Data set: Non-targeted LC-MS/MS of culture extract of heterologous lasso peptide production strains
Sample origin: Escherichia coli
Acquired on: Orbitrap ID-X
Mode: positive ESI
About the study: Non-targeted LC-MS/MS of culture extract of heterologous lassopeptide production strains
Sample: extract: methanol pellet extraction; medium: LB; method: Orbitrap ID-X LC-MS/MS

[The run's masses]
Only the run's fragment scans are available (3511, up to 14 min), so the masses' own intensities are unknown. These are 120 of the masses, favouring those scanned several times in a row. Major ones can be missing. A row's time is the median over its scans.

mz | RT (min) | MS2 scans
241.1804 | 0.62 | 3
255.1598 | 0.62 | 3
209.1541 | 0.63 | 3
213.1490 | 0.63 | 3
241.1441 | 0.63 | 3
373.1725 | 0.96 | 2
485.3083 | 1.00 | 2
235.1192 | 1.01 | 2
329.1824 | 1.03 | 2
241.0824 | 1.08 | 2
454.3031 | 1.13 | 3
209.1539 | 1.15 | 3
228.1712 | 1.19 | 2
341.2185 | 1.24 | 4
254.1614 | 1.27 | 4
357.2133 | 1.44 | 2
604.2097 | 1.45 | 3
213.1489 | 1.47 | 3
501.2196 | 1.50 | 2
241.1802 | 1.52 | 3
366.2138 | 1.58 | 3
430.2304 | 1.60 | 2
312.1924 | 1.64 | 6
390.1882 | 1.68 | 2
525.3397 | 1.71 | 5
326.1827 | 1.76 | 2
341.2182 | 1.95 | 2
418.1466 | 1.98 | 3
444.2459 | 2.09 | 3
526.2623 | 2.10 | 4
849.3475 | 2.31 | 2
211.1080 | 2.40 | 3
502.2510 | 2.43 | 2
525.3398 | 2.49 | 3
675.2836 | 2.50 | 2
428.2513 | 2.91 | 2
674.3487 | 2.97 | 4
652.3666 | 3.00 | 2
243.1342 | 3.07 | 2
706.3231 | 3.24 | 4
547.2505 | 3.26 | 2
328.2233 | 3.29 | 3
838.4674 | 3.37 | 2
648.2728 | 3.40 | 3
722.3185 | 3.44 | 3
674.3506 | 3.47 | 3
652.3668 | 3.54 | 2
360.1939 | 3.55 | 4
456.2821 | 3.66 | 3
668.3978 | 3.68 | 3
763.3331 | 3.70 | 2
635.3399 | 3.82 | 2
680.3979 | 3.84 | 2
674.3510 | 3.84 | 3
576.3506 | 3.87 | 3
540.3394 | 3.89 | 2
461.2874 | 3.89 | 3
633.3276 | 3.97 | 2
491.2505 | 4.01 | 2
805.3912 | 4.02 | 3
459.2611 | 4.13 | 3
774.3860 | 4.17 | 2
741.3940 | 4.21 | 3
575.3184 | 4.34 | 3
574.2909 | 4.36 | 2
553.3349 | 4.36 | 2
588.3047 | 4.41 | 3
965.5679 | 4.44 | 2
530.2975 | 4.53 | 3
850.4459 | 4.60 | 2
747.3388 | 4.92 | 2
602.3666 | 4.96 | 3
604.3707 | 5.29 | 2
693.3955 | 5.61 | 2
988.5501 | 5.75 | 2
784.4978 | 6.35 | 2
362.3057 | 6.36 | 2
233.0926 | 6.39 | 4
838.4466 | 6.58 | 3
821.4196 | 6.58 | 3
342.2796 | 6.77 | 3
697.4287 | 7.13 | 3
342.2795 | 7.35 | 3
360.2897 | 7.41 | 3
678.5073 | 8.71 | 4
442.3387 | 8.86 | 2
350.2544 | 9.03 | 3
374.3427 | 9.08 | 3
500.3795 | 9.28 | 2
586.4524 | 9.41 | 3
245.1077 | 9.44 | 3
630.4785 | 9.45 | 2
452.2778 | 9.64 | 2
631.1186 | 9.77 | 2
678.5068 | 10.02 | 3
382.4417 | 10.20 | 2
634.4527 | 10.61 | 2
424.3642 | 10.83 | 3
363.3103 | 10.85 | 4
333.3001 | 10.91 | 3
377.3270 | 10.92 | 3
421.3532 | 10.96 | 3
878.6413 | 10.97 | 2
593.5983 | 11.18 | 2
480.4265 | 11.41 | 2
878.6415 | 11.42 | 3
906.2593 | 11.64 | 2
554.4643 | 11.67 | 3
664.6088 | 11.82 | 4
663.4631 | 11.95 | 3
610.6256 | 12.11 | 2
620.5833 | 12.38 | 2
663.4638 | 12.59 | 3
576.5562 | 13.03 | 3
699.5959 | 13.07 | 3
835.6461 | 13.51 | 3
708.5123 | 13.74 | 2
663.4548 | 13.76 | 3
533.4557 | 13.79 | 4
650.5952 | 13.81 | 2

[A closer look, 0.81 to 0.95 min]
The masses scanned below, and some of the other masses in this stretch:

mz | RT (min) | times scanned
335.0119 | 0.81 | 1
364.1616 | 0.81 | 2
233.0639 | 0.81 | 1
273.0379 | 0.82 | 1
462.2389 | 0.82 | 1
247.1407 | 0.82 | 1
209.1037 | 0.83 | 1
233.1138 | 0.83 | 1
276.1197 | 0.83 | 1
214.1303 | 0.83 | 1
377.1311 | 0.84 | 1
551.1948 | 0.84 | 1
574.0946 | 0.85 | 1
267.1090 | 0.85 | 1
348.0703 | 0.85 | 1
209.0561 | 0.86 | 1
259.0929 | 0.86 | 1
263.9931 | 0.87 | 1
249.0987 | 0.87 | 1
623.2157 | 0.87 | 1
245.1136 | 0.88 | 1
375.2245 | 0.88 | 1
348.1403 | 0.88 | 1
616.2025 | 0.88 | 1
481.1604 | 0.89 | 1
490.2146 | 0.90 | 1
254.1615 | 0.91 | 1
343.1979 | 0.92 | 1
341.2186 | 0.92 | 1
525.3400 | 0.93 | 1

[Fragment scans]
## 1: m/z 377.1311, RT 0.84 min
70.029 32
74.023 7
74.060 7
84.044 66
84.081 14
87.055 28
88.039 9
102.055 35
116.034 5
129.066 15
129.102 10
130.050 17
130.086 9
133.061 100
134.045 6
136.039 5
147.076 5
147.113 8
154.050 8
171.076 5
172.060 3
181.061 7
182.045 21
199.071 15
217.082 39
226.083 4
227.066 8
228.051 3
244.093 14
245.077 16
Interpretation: Likely formula C13H20N4O9 ([M+H]+, ion C13H21N4O9+).
Candidates for C13H20N4O9 [M+H]+, with the chance of each: Asp-Glu-Asn, NC(=O)CC(NC(=O)C(CCC(=O)O)NC(=O)C(N)CC(=O)O)C(=O)O: 0.46 | Glu-Asp-Asn, NC(=O)CC(NC(=O)C(CC(=O)O)NC(=O)C(N)CCC(=O)O)C(=O)O: 0.03 | none of these: 0.51
Peak formulas, by exact mass: 70.029 C3H4NO+ | 74.023 C2H4NO2+ | 74.060 C3H8NO+ | 84.044 C4H6NO+ | 84.081 C5H10N+ | 87.055 C3H7N2O+ | 88.039 C3H6NO2+ | 102.055 C4H8NO2+ | 116.034 C4H6NO3+ | 129.066 C5H9N2O2+ | 129.102 C6H13N2O+ | 130.050 C5H8NO3+ | 130.086 C6H12NO2+ | 133.061 C4H9N2O3+ | 134.045 C4H8NO4+ | 136.039 C7H6NO2+ | 147.076 C5H11N2O3+ | 147.113 C6H15N2O2+ | 154.050 C7H8NO3+ | 171.076 C7H11N2O3+ | 181.061 C8H9N2O3+ | 182.045 C8H8NO4+ | 199.071 C8H11N2O4+ | 217.082 C8H13N2O5+ | 227.066 C9H11N2O5+ | 244.093 C9H14N3O5+ | 245.077 C9H13N2O6+

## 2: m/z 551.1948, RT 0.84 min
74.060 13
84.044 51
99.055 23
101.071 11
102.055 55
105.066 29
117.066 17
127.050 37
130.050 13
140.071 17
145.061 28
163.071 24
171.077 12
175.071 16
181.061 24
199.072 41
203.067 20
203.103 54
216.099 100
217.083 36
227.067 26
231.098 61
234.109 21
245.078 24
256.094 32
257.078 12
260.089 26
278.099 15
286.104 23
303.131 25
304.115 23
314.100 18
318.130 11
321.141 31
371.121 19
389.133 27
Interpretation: Low-mass fragments fit 171.077 C7H11N2O3+, 145.061 C5H9N2O3+, 140.071 C7H10NO2+, 130.050 C5H8NO3+, 127.050 C5H7N2O2+, 117.066 C4H9N2O2+, 105.066 C3H9N2O2+, 102.055 C4H8NO2+, 101.071 C4H9N2O+, 99.055 C4H7N2O+, 84.044 C4H6NO+, 74.060 C3H8NO+. Often a marker: 84.044 (glutamate or glutamine fragment); isomers are possible.

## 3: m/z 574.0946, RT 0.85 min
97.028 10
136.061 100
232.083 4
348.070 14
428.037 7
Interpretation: Likely formula C16H25N5O14P2 ([M+H]+, ion C16H26N5O14P2+).
Candidates for C16H25N5O14P2 [M+H]+, with the chance of each: CC1OC(OP(=O)(O)OP(=O)(O)OCC2OC(n3cnc4c(N)ncnc43)C(O)C2O)C(O)C(O)C1O: 0.17 | CC(OP(=O)(OCC1OC(n2cnc3c(N)ncnc32)C(O)C1O)OP(=O)(O)O)C(O)C(O)C(O)C=O: 0.04 | none of these: 0.79
Peak formulas, by exact mass: 97.028 C5H5O2+ | 136.061 C5H6N5+ | 428.037 C10H16N5O10P2+

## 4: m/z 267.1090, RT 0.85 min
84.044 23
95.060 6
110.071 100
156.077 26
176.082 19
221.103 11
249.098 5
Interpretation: Tentatively O=C1CCC(C(=O)NC(Cc2cnc[nH]2)C(=O)O)N1 or a related isomer (C11H14N4O4, [M+H]+).
Peak formulas, by exact mass: 84.044 C4H6NO+ | 95.060 C5H7N2+ | 110.071 C5H8N3+ | 156.077 C6H10N3O2+ | 176.082 C9H10N3O+ | 221.103 C10H13N4O2+ | 249.098 C11H13N4O3+

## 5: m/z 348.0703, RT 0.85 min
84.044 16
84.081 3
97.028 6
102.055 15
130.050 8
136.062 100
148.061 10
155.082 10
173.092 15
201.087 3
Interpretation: [M+H]+ of C10H14N5O7P, probably adenosine 5'-monophosphate, Nc1ncnc2c1ncn2C1OC(COP(=O)(O)O)C(O)C1O.
Candidates for C10H14N5O7P [M+H]+, with the chance of each: adenosine 5'-monophosphate, Nc1ncnc2c1ncn2C1OC(COP(=O)(O)O)C(O)C1O: 0.82 | none of these: 0.18
Peak formulas, by exact mass: 84.044 C4H6NO+ | 97.028 C5H5O2+ | 102.055 C4H8NO2+ | 130.050 C5H8NO3+ | 136.062 C5H6N5+ protonated adenine | 148.061 C5H10NO4+ | 155.082 C7H11N2O2+ | 173.092 C7H13N2O3+

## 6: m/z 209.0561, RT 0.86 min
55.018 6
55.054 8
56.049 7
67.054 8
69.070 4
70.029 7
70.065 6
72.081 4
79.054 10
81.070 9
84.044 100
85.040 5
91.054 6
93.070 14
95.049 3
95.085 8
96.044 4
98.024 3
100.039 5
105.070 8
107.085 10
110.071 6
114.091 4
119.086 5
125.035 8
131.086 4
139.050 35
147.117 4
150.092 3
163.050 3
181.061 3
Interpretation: Ion formula C9H9N2O4+; adduct and structure open.
Peak formulas, by exact mass: 55.018 C3H3O+ | 56.049 C3H6N+ | 67.054 C5H7+ | 70.029 C3H4NO+ | 79.054 C6H7+ | 81.070 C6H9+ | 84.044 C4H6NO+ | 85.040 C3H5N2O+ | 91.054 C7H7+ | 93.070 C7H9+ | 100.039 C4H6NO2+ | 105.070 C8H9+ | 125.035 C5H5N2O2+ | 139.050 C6H7N2O2+

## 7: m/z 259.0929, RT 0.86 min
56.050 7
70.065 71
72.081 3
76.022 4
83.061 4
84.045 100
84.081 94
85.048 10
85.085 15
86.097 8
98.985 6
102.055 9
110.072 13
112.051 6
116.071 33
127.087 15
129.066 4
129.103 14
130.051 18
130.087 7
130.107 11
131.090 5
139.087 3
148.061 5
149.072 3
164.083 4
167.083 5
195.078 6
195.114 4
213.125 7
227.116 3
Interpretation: Ion formula C10H15N2O6+; adduct and structure open. Likely class: Carboxylic acids and derivatives.
Candidates, with the chance of each: .gamma.-Glutamyl-L-glutamic Acid, NC(CCC(=O)NC(CCC(=O)O)C(=O)O)C(=O)O as [M+H-H2O]+: 0.12 | Glu-glu, NC(CCC(=O)O)C(=O)NC(CCC(=O)O)C(=O)O as [M+H-H2O]+: 0.06 | PyroGlu-Glu, O=C(O)CCC(NC(=O)C1CCC(=O)N1)C(=O)O as [M+H]+: 0.05 | none of these: 0.77
Peak formulas, by exact mass: 56.050 C3H6N+ | 70.065 C4H8N+ | 83.061 C4H7N2+ | 84.045 C4H6NO+ | 84.081 C5H10N+ | 86.097 C5H12N+ | 102.055 C4H8NO2+ | 116.071 C5H10NO2+ | 127.087 C6H11N2O+ | 129.066 C5H9N2O2+ | 129.103 C6H13N2O+ | 130.051 C5H8NO3+ | 130.087 C6H12NO2+

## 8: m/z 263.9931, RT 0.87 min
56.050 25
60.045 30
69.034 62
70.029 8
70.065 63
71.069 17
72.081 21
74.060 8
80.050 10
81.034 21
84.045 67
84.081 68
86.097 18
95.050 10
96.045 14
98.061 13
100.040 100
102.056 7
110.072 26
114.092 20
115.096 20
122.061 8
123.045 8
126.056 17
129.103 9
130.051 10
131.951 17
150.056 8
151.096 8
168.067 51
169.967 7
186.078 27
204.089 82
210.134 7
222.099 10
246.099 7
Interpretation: Reads as inorganic or metal-containing ion. This scan alone may not settle the call.

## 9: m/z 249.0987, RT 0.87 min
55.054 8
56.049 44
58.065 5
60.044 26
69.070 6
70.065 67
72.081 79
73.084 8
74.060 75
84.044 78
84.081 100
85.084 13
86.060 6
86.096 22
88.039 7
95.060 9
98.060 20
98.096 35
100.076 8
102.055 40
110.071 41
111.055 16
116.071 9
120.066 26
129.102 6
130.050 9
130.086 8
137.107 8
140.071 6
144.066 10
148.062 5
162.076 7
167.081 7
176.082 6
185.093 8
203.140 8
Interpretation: Ion formula C11H13N4O3+; adduct and structure open. This ion alone may not settle the call.
Peak formulas, by exact mass: 55.054 C4H7+ | 56.049 C3H6N+ | 58.065 C3H8N+ | 60.044 C2H6NO+ | 69.070 C5H9+ | 70.065 C4H8N+ | 74.060 C3H8NO+ | 84.044 C4H6NO+ | 84.081 C5H10N+ | 86.060 C4H8NO+ | 88.039 C3H6NO2+ | 95.060 C5H7N2+ | 98.060 C5H8NO+ | 100.076 C5H10NO+ | 102.055 C4H8NO2+ | 110.071 C5H8N3+ | 111.055 C5H7N2O+ | 116.071 C5H10NO2+ | 130.050 C5H8NO3+ | 137.107 C8H13N2+ | 140.071 C7H10NO2+ | 144.066 C6H10NO3+ | 167.081 C8H11N2O2+ | 176.082 C9H10N3O+

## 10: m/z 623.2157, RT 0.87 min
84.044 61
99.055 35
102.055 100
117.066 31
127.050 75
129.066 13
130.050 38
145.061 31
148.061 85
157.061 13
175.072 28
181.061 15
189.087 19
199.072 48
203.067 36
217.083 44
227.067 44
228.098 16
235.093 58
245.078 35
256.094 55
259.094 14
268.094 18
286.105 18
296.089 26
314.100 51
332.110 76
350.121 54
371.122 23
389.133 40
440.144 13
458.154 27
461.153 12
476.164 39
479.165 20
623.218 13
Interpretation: Low-mass fragments fit 157.061 C6H9N2O3+, 148.061 C5H10NO4+, 145.061 C5H9N2O3+, 130.050 C5H8NO3+, 129.066 C5H9N2O2+, 127.050 C5H7N2O2+, 117.066 C4H9N2O2+, 102.055 C4H8NO2+, 99.055 C4H7N2O+, 84.044 C4H6NO+. Often a marker: 84.044 (glutamate or glutamine fragment); isomers are possible.

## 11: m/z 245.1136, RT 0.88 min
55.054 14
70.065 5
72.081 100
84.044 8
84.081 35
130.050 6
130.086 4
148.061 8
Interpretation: Likely formula C10H16N2O5 ([M+H]+, ion C10H17N2O5+).
Peak formulas, by exact mass: 55.054 C4H7+ | 70.065 C4H8N+ | 72.081 C4H10N+ | 84.044 C4H6NO+ | 84.081 C5H10N+ | 130.050 C5H8NO3+ | 148.061 C5H10NO4+

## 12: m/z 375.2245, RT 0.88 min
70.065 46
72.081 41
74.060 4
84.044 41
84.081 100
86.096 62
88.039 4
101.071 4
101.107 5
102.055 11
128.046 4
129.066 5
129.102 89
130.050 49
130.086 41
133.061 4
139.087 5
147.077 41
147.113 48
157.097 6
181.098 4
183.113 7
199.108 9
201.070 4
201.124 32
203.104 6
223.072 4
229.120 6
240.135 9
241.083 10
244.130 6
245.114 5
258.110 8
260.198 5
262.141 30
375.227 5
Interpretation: Tentatively aspartylisoleucyllysine, CCC(C)C(NC(=O)C(N)CC(=O)O)C(=O)NC(CCCCN)C(=O)O or a related isomer (C16H30N4O6, [M+H]+).
Peak formulas, by exact mass: 70.065 C4H8N+ | 72.081 C4H10N+ | 74.060 C3H8NO+ | 84.044 C4H6NO+ | 84.081 C5H10N+ | 86.096 C5H12N+ | 101.071 C4H9N2O+ | 101.107 C5H13N2+ | 102.055 C4H8NO2+ | 128.046 C4H6N3O2+ | 129.066 C5H9N2O2+ | 129.102 C6H13N2O+ | 130.050 C5H8NO3+ | 130.086 C6H12NO2+ | 133.061 C4H9N2O3+ | 139.087 C7H11N2O+ | 147.077 C5H11N2O3+ | 147.113 C6H15N2O2+ | 157.097 C7H13N2O2+ | 183.113 C9H15N2O2+ | 199.108 C9H15N2O3+ | 201.124 C9H17N2O3+ | 203.104 C8H15N2O4+ | 375.227 precursor

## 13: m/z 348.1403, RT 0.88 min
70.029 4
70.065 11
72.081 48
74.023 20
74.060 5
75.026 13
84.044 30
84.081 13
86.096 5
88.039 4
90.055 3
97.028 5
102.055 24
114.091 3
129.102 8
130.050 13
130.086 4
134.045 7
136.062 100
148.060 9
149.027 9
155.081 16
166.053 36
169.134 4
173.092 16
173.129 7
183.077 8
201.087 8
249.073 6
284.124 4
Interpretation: Low-mass fragments fit 173.129 C8H17N2O2+, 173.092 C7H13N2O3+, 155.081 C7H11N2O2+, 148.060 C5H10NO4+, 136.062 C5H6N5+, 130.050 C5H8NO3+, 129.102 C6H13N2O+, 102.055 C4H8NO2+, 97.028 C5H5O2+, 84.081 C5H10N+, 84.044 C4H6NO+, 74.023 C2H4NO2+, 72.081 C4H10N+, 70.065 C4H8N+. Often a marker: 136.062 (protonated adenine), 84.044 (glutamate or glutamine fragment); isomers are possible.

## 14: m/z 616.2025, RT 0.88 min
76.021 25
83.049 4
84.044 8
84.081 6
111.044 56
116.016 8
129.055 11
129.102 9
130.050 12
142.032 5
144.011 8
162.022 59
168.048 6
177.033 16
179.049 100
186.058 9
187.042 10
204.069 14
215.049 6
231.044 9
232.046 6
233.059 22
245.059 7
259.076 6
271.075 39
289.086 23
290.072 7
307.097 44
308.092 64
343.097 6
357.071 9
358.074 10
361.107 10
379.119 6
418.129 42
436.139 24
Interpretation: Precursor loses C6H12O6 to 436.139. Low-mass fragments fit 130.050 C5H8NO3+, 129.102 C6H13N2O+, 129.055 C6H9O3+, 111.044 C6H7O2+, 84.081 C5H10N+, 84.044 C4H6NO+.

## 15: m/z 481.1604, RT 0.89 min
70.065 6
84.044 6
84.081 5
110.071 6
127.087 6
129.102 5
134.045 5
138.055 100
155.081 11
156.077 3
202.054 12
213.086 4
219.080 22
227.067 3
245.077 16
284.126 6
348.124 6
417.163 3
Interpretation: Likely formula C17H28N4O10S ([M+H]+, ion C17H29N4O10S+).
Candidates for C17H28N4O10S [M+H]+, with the chance of each: CC(N)C(=O)NC(CCS(C)=O)C(=O)NC(CCC(=O)O)C(=O)NC(CC(=O)O)C(=O)O (in silico): 0.13 | none of these: 0.87
Peak formulas, by exact mass: 70.065 C4H8N+ | 84.044 C4H6NO+ | 84.081 C5H10N+ | 110.071 C5H8N3+ | 127.087 C6H11N2O+ | 129.102 C6H13N2O+ | 134.045 C4H8NO4+ | 138.055 C7H8NO2+ | 155.081 C7H11N2O2+ | 202.054 C8H12NO3S+ | 213.086 C9H13N2O4+ | 245.077 C9H13N2O6+

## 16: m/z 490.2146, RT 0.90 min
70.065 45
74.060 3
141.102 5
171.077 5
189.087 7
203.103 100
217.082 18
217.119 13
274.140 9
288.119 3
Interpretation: Likely formula C19H31N5O10 ([M+H]+, ion C19H32N5O10+).
Peak formulas, by exact mass: 70.065 C4H8N+ | 141.102 C7H13N2O+ | 171.077 C7H11N2O3+ | 189.087 C7H13N2O4+ | 203.103 C8H15N2O4+ | 217.082 C8H13N2O5+ | 217.119 C9H17N2O4+ | 274.140 C11H20N3O5+

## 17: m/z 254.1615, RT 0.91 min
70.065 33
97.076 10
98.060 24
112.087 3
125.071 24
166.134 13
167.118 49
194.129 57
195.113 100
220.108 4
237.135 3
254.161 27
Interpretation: Ion formula C11H20N5O2+; adduct and structure open.
Peak formulas, by exact mass: 70.065 C4H8N+ | 97.076 C5H9N2+ | 98.060 C5H8NO+ | 125.071 C6H9N2O+ | 166.134 C9H16N3+ | 167.118 C9H15N2O+ | 194.129 C10H16N3O+ | 195.113 C10H15N2O2+ | 254.161 precursor

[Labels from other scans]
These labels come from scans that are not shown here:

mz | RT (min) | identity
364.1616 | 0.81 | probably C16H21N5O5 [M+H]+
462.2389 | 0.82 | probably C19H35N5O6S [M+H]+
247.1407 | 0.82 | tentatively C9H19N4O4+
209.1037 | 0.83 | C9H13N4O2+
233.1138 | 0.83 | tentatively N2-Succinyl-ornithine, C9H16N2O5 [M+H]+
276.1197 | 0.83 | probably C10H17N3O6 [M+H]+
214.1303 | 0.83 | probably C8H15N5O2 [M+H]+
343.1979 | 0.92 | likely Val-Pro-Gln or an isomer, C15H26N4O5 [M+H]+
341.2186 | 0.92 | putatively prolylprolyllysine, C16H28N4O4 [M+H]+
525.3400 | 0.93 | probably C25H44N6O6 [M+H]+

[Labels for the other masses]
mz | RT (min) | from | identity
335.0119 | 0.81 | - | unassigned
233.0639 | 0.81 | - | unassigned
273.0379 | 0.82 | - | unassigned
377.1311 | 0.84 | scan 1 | probably C13H20N4O9 [M+H]+
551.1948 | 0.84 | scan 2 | unassigned
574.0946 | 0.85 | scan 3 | probably C16H25N5O14P2 [M+H]+
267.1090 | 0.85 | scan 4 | tentatively O=C1CCC(C(=O)NC(Cc2cnc[nH]2)C(=O)O)N1 or an isomer, C11H14N4O4 [M+H]+
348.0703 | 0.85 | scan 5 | likely adenosine 5'-monophosphate, C10H14N5O7P [M+H]+
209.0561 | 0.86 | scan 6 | C9H9N2O4+
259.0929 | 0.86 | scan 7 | C10H15N2O6+
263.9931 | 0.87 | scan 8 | probably an inorganic or metal-containing ion
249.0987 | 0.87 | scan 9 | probably C11H13N4O3+
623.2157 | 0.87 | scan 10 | unassigned
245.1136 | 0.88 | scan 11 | probably C10H16N2O5 [M+H]+
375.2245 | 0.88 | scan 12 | tentatively aspartylisoleucyllysine or an isomer, C16H30N4O6 [M+H]+
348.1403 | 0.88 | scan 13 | unassigned
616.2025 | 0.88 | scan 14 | unassigned
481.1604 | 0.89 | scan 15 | probably C17H28N4O10S [M+H]+
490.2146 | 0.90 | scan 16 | probably C19H31N5O10 [M+H]+
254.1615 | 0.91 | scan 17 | C11H20N5O2+